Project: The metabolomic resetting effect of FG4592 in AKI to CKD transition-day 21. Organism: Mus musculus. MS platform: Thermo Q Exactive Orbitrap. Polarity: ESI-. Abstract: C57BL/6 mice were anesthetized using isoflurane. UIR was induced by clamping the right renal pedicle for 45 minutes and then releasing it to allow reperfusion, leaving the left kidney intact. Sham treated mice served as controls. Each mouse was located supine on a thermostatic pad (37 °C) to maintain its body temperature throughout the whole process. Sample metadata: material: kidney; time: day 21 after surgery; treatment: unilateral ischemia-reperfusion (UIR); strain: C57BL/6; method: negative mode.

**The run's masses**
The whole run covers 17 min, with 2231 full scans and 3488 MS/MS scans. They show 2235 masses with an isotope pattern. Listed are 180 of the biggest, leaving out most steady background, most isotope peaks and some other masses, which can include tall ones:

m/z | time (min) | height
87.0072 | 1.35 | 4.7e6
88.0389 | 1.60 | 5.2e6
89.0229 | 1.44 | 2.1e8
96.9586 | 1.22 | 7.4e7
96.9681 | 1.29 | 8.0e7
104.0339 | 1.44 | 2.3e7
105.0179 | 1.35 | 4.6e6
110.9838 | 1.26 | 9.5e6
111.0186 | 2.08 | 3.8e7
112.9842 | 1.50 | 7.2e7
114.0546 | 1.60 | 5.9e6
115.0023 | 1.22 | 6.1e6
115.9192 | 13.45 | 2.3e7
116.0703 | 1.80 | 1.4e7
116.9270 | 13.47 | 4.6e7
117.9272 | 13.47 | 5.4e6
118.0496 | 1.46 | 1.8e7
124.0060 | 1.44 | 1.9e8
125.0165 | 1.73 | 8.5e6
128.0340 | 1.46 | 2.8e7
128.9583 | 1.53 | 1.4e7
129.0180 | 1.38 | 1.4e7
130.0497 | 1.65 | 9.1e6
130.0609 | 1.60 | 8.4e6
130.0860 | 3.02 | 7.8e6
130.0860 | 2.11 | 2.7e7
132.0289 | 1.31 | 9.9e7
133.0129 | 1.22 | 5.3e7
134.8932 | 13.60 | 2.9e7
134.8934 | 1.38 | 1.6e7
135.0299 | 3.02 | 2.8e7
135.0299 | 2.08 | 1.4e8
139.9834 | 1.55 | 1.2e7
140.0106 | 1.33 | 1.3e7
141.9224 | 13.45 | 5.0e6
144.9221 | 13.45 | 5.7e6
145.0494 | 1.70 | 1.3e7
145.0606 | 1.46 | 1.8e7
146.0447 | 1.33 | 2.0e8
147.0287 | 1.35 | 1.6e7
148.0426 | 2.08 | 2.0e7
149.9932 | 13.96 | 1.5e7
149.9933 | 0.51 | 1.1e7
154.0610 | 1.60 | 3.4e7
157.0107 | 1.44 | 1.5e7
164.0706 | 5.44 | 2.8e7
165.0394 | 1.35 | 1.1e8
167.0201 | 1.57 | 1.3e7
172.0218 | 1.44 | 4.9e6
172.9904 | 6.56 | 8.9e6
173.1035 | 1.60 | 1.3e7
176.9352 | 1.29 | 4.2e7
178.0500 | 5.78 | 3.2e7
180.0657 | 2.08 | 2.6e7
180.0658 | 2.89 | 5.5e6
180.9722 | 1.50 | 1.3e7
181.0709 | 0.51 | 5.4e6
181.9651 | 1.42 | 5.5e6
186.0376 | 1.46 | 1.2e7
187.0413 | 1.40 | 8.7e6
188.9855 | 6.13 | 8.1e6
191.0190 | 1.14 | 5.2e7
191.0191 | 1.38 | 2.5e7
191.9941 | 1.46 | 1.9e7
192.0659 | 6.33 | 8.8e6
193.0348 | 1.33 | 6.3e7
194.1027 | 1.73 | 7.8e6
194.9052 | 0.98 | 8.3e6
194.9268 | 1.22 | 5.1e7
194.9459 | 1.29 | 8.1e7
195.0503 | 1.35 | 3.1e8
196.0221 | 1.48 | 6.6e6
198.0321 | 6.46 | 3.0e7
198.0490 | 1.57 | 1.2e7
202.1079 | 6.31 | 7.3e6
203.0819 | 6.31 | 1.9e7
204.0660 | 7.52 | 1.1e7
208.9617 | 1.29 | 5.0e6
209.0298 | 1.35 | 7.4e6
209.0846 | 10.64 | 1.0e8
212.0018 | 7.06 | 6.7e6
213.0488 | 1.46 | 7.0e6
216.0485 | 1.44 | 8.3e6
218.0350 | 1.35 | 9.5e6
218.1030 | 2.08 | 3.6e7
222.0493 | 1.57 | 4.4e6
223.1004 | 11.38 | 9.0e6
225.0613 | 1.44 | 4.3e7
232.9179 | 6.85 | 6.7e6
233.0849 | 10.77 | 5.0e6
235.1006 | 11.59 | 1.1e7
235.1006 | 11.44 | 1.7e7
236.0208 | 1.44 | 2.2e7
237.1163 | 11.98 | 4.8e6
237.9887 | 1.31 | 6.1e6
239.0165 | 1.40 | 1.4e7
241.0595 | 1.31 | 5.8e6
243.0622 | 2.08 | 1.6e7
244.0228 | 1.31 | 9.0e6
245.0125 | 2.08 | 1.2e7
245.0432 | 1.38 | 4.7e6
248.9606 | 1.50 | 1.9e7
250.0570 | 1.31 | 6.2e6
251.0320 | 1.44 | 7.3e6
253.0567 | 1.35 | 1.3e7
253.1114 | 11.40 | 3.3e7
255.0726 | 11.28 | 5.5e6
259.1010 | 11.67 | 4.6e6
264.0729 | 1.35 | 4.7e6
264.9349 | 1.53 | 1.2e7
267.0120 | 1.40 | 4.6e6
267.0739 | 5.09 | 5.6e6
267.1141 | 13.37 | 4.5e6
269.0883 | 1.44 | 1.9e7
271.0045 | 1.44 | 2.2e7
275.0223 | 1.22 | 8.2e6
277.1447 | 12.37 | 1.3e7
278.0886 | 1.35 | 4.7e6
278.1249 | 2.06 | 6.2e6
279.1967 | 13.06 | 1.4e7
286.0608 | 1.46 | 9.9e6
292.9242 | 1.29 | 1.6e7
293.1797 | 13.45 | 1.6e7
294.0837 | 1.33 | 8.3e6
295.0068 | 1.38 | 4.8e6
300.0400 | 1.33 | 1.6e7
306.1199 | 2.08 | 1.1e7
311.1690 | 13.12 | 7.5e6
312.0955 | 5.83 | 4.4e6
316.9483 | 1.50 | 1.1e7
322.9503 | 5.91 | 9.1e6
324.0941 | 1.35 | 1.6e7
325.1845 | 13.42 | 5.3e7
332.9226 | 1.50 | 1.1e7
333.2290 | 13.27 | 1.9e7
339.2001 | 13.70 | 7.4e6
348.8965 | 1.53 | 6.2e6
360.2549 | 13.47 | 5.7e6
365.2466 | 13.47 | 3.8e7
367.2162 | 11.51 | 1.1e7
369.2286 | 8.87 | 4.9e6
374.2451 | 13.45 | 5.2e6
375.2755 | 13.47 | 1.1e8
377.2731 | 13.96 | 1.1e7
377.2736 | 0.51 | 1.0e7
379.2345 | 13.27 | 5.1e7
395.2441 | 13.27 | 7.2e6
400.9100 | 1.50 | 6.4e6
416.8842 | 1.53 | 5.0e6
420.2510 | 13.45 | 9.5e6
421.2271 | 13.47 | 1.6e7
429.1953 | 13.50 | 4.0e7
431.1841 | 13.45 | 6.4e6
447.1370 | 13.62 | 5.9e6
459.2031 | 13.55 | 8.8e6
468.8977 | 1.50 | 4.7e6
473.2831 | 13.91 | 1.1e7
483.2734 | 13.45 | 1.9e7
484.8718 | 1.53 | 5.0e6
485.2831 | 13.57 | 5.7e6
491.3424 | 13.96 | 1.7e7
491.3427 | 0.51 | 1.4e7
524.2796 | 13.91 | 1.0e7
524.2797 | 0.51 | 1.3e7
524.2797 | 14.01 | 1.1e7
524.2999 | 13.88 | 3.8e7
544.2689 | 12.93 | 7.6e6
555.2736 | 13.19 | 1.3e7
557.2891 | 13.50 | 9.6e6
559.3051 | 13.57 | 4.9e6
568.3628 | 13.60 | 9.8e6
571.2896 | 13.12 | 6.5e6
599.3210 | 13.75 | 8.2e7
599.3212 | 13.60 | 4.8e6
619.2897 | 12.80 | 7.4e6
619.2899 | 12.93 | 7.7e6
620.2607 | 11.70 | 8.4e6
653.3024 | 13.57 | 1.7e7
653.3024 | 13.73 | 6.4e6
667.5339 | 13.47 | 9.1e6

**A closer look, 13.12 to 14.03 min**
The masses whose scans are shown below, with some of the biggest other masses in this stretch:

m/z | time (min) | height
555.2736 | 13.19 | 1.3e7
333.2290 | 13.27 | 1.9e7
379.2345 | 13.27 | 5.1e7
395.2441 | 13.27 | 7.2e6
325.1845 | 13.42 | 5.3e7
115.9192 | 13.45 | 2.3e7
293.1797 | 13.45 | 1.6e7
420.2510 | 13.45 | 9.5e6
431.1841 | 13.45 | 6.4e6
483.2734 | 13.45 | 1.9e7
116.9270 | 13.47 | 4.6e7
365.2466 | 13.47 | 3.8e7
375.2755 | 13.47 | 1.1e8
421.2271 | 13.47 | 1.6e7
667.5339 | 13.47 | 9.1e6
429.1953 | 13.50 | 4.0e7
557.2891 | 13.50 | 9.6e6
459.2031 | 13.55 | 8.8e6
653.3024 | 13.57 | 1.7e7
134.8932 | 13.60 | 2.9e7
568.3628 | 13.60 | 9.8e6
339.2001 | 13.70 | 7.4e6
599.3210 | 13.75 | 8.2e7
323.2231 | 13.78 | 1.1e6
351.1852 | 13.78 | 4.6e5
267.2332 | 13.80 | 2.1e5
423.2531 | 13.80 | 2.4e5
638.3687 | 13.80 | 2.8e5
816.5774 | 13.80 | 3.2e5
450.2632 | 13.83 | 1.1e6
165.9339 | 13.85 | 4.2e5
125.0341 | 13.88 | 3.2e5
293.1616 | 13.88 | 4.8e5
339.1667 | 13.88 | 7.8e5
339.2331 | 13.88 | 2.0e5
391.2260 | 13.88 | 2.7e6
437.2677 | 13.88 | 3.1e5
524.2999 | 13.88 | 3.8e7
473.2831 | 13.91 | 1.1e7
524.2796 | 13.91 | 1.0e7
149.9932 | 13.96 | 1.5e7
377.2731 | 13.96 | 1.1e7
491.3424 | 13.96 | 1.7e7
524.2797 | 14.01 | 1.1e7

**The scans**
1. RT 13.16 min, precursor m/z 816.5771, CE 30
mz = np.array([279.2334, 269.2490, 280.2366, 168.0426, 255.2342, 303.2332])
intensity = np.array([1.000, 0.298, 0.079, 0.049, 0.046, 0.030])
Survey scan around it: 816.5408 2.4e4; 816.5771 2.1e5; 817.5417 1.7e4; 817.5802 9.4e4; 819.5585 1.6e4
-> Tentative composition C44H83NO10P-. (p = 0.53)

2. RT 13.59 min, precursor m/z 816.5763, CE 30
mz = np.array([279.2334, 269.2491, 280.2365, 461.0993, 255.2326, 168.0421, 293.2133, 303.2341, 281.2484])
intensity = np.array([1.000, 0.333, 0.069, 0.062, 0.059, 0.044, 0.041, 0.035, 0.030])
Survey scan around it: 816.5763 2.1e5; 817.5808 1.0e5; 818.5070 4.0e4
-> Fragment formulas: 279.2334 C18H31O2-, 269.2491 C17H33O2-, 255.2326 C16H31O2-. Tentative composition C44H83NO10P-. (p = 0.53)

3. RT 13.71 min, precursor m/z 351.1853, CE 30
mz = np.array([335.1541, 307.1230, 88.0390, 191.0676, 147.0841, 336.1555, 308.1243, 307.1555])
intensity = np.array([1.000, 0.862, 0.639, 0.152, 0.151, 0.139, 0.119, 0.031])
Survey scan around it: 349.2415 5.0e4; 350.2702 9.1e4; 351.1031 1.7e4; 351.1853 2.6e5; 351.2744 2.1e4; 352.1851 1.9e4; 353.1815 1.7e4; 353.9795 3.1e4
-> Low-mass fragments fit 88.0390 C3H6NO2-. Ranked ion formulas (unconfirmed): C17H27N4O2S- 0.11. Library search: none.

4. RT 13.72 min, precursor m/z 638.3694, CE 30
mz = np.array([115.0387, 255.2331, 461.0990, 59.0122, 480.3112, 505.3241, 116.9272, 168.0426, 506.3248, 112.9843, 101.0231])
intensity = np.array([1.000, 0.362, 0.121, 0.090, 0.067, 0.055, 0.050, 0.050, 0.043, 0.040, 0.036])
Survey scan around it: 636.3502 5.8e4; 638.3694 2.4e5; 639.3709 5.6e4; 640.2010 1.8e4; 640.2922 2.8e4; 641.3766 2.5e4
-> Peaks explained: 505.3241 C26H50O7P-, 255.2331 C16H31O2-, 115.0387 C5H7O3-, 59.0122 C2H3O2-. Tentative composition C30H57NO11P-. (p = 0.82)

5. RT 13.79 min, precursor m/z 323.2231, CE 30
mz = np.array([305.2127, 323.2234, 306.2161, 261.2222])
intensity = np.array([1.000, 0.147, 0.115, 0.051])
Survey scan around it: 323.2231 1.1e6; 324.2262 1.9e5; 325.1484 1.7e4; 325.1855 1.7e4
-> Fragment formulas: 305.2127 C19H29O3-, 261.2222 C18H29O-. C19H31O4-; most likely C19H32O4 as [M-H]-. No structure assigned. (p = 0.93).
Chance of each structure for C19H32O4 [M-H]-:
CCCCCC=CCC1C(O)CC(=O)C1CCCCCC(=O)O 16%
CCCCCC=CCC1C2CC(OO2)C1CCCCCC(=O)O 13%
5-butyl-2-(7-carboxyheptyl)cyclohex-3-ene-1-carboxylic acid, CCCCC1C=CC(CCCCCCCC(=O)O)C(C(=O)O)C1 9%
O=C(O)CCCCCCCC1=C(CCCCCCCC(=O)O)C1 (in silico) 4%
none of these 58%

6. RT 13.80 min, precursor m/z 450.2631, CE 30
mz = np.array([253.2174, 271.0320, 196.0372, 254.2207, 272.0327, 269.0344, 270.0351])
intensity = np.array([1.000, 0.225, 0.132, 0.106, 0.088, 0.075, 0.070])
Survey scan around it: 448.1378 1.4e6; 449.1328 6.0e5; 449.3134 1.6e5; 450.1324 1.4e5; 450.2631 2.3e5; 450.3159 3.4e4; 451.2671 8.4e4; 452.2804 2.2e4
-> Level 3: LPE 16:1 | C21H42NO7P | [M-H]-. Double-bond position and branching are not determined.

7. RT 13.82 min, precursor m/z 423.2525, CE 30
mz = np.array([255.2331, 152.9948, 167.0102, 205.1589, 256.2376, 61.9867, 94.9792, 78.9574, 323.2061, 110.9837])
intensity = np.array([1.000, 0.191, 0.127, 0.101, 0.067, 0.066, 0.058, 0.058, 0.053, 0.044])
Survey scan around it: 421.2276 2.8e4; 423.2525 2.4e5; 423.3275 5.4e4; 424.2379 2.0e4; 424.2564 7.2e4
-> Ion formula C20H40O7P-; adduct and structure open. (p = 1.00) Likely class: Glycerophospholipids.

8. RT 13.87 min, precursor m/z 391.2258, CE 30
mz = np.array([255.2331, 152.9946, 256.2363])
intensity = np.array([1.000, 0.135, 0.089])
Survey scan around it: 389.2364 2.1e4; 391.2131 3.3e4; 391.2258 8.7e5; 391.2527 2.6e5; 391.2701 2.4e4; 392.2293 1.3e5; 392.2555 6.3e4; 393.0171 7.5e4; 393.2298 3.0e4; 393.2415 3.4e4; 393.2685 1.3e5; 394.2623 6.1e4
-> Assigned product ions: 255.2331 C16H31O2-, 152.9946 C3H6O5P-. C19H36O6P-; most likely C19H37O6P as [M-H]-. No structure assigned. (p = 0.83). Likely class: Glycerophospholipids.
Chance of each structure for C19H37O6P [M-H]-:
CPA(16:0/0:0), CCCCCCCCCCCCCCCC(=O)OCC1COP(=O)(O)O1 48%
none of these 52%

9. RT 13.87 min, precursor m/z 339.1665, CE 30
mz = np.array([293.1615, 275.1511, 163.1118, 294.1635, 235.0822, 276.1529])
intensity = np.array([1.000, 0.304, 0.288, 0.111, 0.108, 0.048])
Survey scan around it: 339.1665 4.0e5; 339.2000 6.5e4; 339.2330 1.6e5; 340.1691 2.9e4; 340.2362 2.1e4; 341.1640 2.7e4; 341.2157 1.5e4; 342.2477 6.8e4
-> Precursor loses CH2O2 to 293.1615, CH2O2 + H2O to 275.1511. Ranked ion formulas (unconfirmed): C15H23N4O5- 0.27; C15H31O4S2- 0.10. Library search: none.

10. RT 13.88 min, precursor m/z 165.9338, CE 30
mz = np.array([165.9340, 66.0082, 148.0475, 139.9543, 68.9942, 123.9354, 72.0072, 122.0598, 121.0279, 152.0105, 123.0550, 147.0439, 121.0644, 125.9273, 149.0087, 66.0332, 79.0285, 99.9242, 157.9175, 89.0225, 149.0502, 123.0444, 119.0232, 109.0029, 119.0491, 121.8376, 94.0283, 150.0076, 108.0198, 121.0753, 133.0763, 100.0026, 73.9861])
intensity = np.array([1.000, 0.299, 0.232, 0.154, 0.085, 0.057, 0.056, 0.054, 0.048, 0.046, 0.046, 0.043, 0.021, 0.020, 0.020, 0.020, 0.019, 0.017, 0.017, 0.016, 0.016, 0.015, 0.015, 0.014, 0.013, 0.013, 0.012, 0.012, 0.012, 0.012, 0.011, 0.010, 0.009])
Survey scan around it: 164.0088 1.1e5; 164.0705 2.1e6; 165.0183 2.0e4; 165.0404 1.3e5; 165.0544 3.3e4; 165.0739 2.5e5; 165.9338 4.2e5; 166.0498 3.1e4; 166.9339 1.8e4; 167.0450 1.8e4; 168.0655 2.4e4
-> No confident formula. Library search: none.

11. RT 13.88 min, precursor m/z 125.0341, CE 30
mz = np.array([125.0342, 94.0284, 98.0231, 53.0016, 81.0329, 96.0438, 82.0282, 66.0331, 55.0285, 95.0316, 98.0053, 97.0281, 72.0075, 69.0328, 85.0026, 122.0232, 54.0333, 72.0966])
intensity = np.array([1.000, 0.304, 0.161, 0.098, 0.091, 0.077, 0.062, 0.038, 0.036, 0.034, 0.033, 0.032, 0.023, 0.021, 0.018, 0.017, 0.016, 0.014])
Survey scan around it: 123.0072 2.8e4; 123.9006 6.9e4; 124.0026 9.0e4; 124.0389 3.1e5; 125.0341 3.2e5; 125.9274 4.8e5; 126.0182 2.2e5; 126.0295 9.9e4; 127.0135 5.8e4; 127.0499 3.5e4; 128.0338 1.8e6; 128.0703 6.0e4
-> Precursor loses HCN to 98.0231, HNCO to 82.0282. C5H5N2O2-; most likely C5H6N2O2 as [M-H]-. No structure assigned.

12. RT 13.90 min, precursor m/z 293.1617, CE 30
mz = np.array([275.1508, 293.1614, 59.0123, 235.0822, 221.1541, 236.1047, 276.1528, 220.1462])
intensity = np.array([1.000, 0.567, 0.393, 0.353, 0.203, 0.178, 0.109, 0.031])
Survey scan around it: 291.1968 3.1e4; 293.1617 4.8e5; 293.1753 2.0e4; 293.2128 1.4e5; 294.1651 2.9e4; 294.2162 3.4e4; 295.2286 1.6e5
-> Precursor loses H2O to 275.1508. Ranked ion formulas (unconfirmed): C14H21N4O3- 0.81. The first would be C14H22N4O3 as [M-H]-. If C14H21N4O3-: peaks explained: 275.1508 C14H19N4O2-, 59.0123 C2H3O2-. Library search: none.

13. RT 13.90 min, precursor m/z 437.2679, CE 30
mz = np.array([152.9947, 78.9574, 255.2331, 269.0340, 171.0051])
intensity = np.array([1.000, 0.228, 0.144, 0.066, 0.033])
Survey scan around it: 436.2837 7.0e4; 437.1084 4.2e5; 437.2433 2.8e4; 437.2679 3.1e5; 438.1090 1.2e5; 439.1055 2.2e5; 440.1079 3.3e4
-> LPA 18:0, C21H43O7P, [M-H]- (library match). The spectrum gives chain length, not branching or attachment site. (lysophosphatidic acid)

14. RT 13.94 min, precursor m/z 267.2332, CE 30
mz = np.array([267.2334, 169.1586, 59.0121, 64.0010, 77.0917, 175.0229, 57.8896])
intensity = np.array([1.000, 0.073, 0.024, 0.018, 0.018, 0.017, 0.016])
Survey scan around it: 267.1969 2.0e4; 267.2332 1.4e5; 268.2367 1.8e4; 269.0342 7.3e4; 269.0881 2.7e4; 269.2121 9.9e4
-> Low-mass fragments fit 59.0121 C2H3O2-. Ranked ion formulas (unconfirmed): C17H31O2- 0.40. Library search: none.

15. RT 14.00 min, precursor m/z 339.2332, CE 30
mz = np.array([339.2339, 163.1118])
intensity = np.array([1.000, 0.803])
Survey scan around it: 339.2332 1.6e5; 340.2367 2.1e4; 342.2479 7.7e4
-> [M-H]- of C23H32O2; a weak lead is 2,2`-Methylenebis(6-tert-butyl-p-cresol), Cc1cc(Cc2cc(C)cc(C(C)(C)C)c2O)c(O)c(C(C)(C)C)c1 or something close to it. (p = 0.52).
Chance of each structure for C23H32O2 [M-H]-:
2,2`-Methylenebis(6-tert-butyl-p-cresol), Cc1cc(Cc2cc(C)cc(C(C)(C)C)c2O)c(O)c(C(C)(C)C)c1 48%
none of these 52%

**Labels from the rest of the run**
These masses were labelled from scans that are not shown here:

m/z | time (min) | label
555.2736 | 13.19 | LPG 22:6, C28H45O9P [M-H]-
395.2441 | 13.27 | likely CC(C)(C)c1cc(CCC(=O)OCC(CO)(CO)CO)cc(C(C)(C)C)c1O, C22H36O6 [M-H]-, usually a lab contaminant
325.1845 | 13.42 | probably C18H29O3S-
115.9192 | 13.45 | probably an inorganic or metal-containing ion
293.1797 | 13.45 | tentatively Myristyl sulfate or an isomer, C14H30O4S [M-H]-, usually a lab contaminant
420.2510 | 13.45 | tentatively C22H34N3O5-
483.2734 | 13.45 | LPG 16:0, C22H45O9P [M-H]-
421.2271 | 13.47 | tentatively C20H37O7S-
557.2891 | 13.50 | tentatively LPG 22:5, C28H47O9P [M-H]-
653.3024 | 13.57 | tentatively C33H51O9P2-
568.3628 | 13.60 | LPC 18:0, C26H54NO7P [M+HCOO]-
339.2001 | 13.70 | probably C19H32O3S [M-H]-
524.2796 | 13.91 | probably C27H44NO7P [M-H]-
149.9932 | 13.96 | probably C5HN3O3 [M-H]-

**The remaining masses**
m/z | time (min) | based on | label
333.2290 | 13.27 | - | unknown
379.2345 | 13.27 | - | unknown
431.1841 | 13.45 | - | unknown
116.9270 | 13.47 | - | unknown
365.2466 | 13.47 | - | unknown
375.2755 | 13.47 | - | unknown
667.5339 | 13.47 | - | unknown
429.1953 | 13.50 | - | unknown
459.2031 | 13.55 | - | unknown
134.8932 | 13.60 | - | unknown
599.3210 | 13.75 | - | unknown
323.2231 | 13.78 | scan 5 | probably C19H32O4 [M-H]-
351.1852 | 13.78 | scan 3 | unknown
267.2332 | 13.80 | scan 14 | unknown
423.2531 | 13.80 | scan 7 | C20H40O7P-
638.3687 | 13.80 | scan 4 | tentatively C30H57NO11P-
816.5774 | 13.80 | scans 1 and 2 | tentatively C44H83NO10P-
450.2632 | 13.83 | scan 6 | LPE 16:1, C21H42NO7P [M-H]-
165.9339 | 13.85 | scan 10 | unknown
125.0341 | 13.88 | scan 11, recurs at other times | probably C5H6N2O2 [M-H]- (perhaps background, or a peak's tail)
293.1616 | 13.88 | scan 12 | unknown
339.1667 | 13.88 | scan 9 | unknown
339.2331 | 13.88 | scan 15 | tentatively 2,2`-Methylenebis(6-tert-butyl-p-cresol) or an isomer, C23H32O2 [M-H]-, usually a lab contaminant
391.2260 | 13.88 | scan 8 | probably C19H37O6P [M-H]-
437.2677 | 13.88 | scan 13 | putatively LPA 18:0, C21H43O7P [M-H]-
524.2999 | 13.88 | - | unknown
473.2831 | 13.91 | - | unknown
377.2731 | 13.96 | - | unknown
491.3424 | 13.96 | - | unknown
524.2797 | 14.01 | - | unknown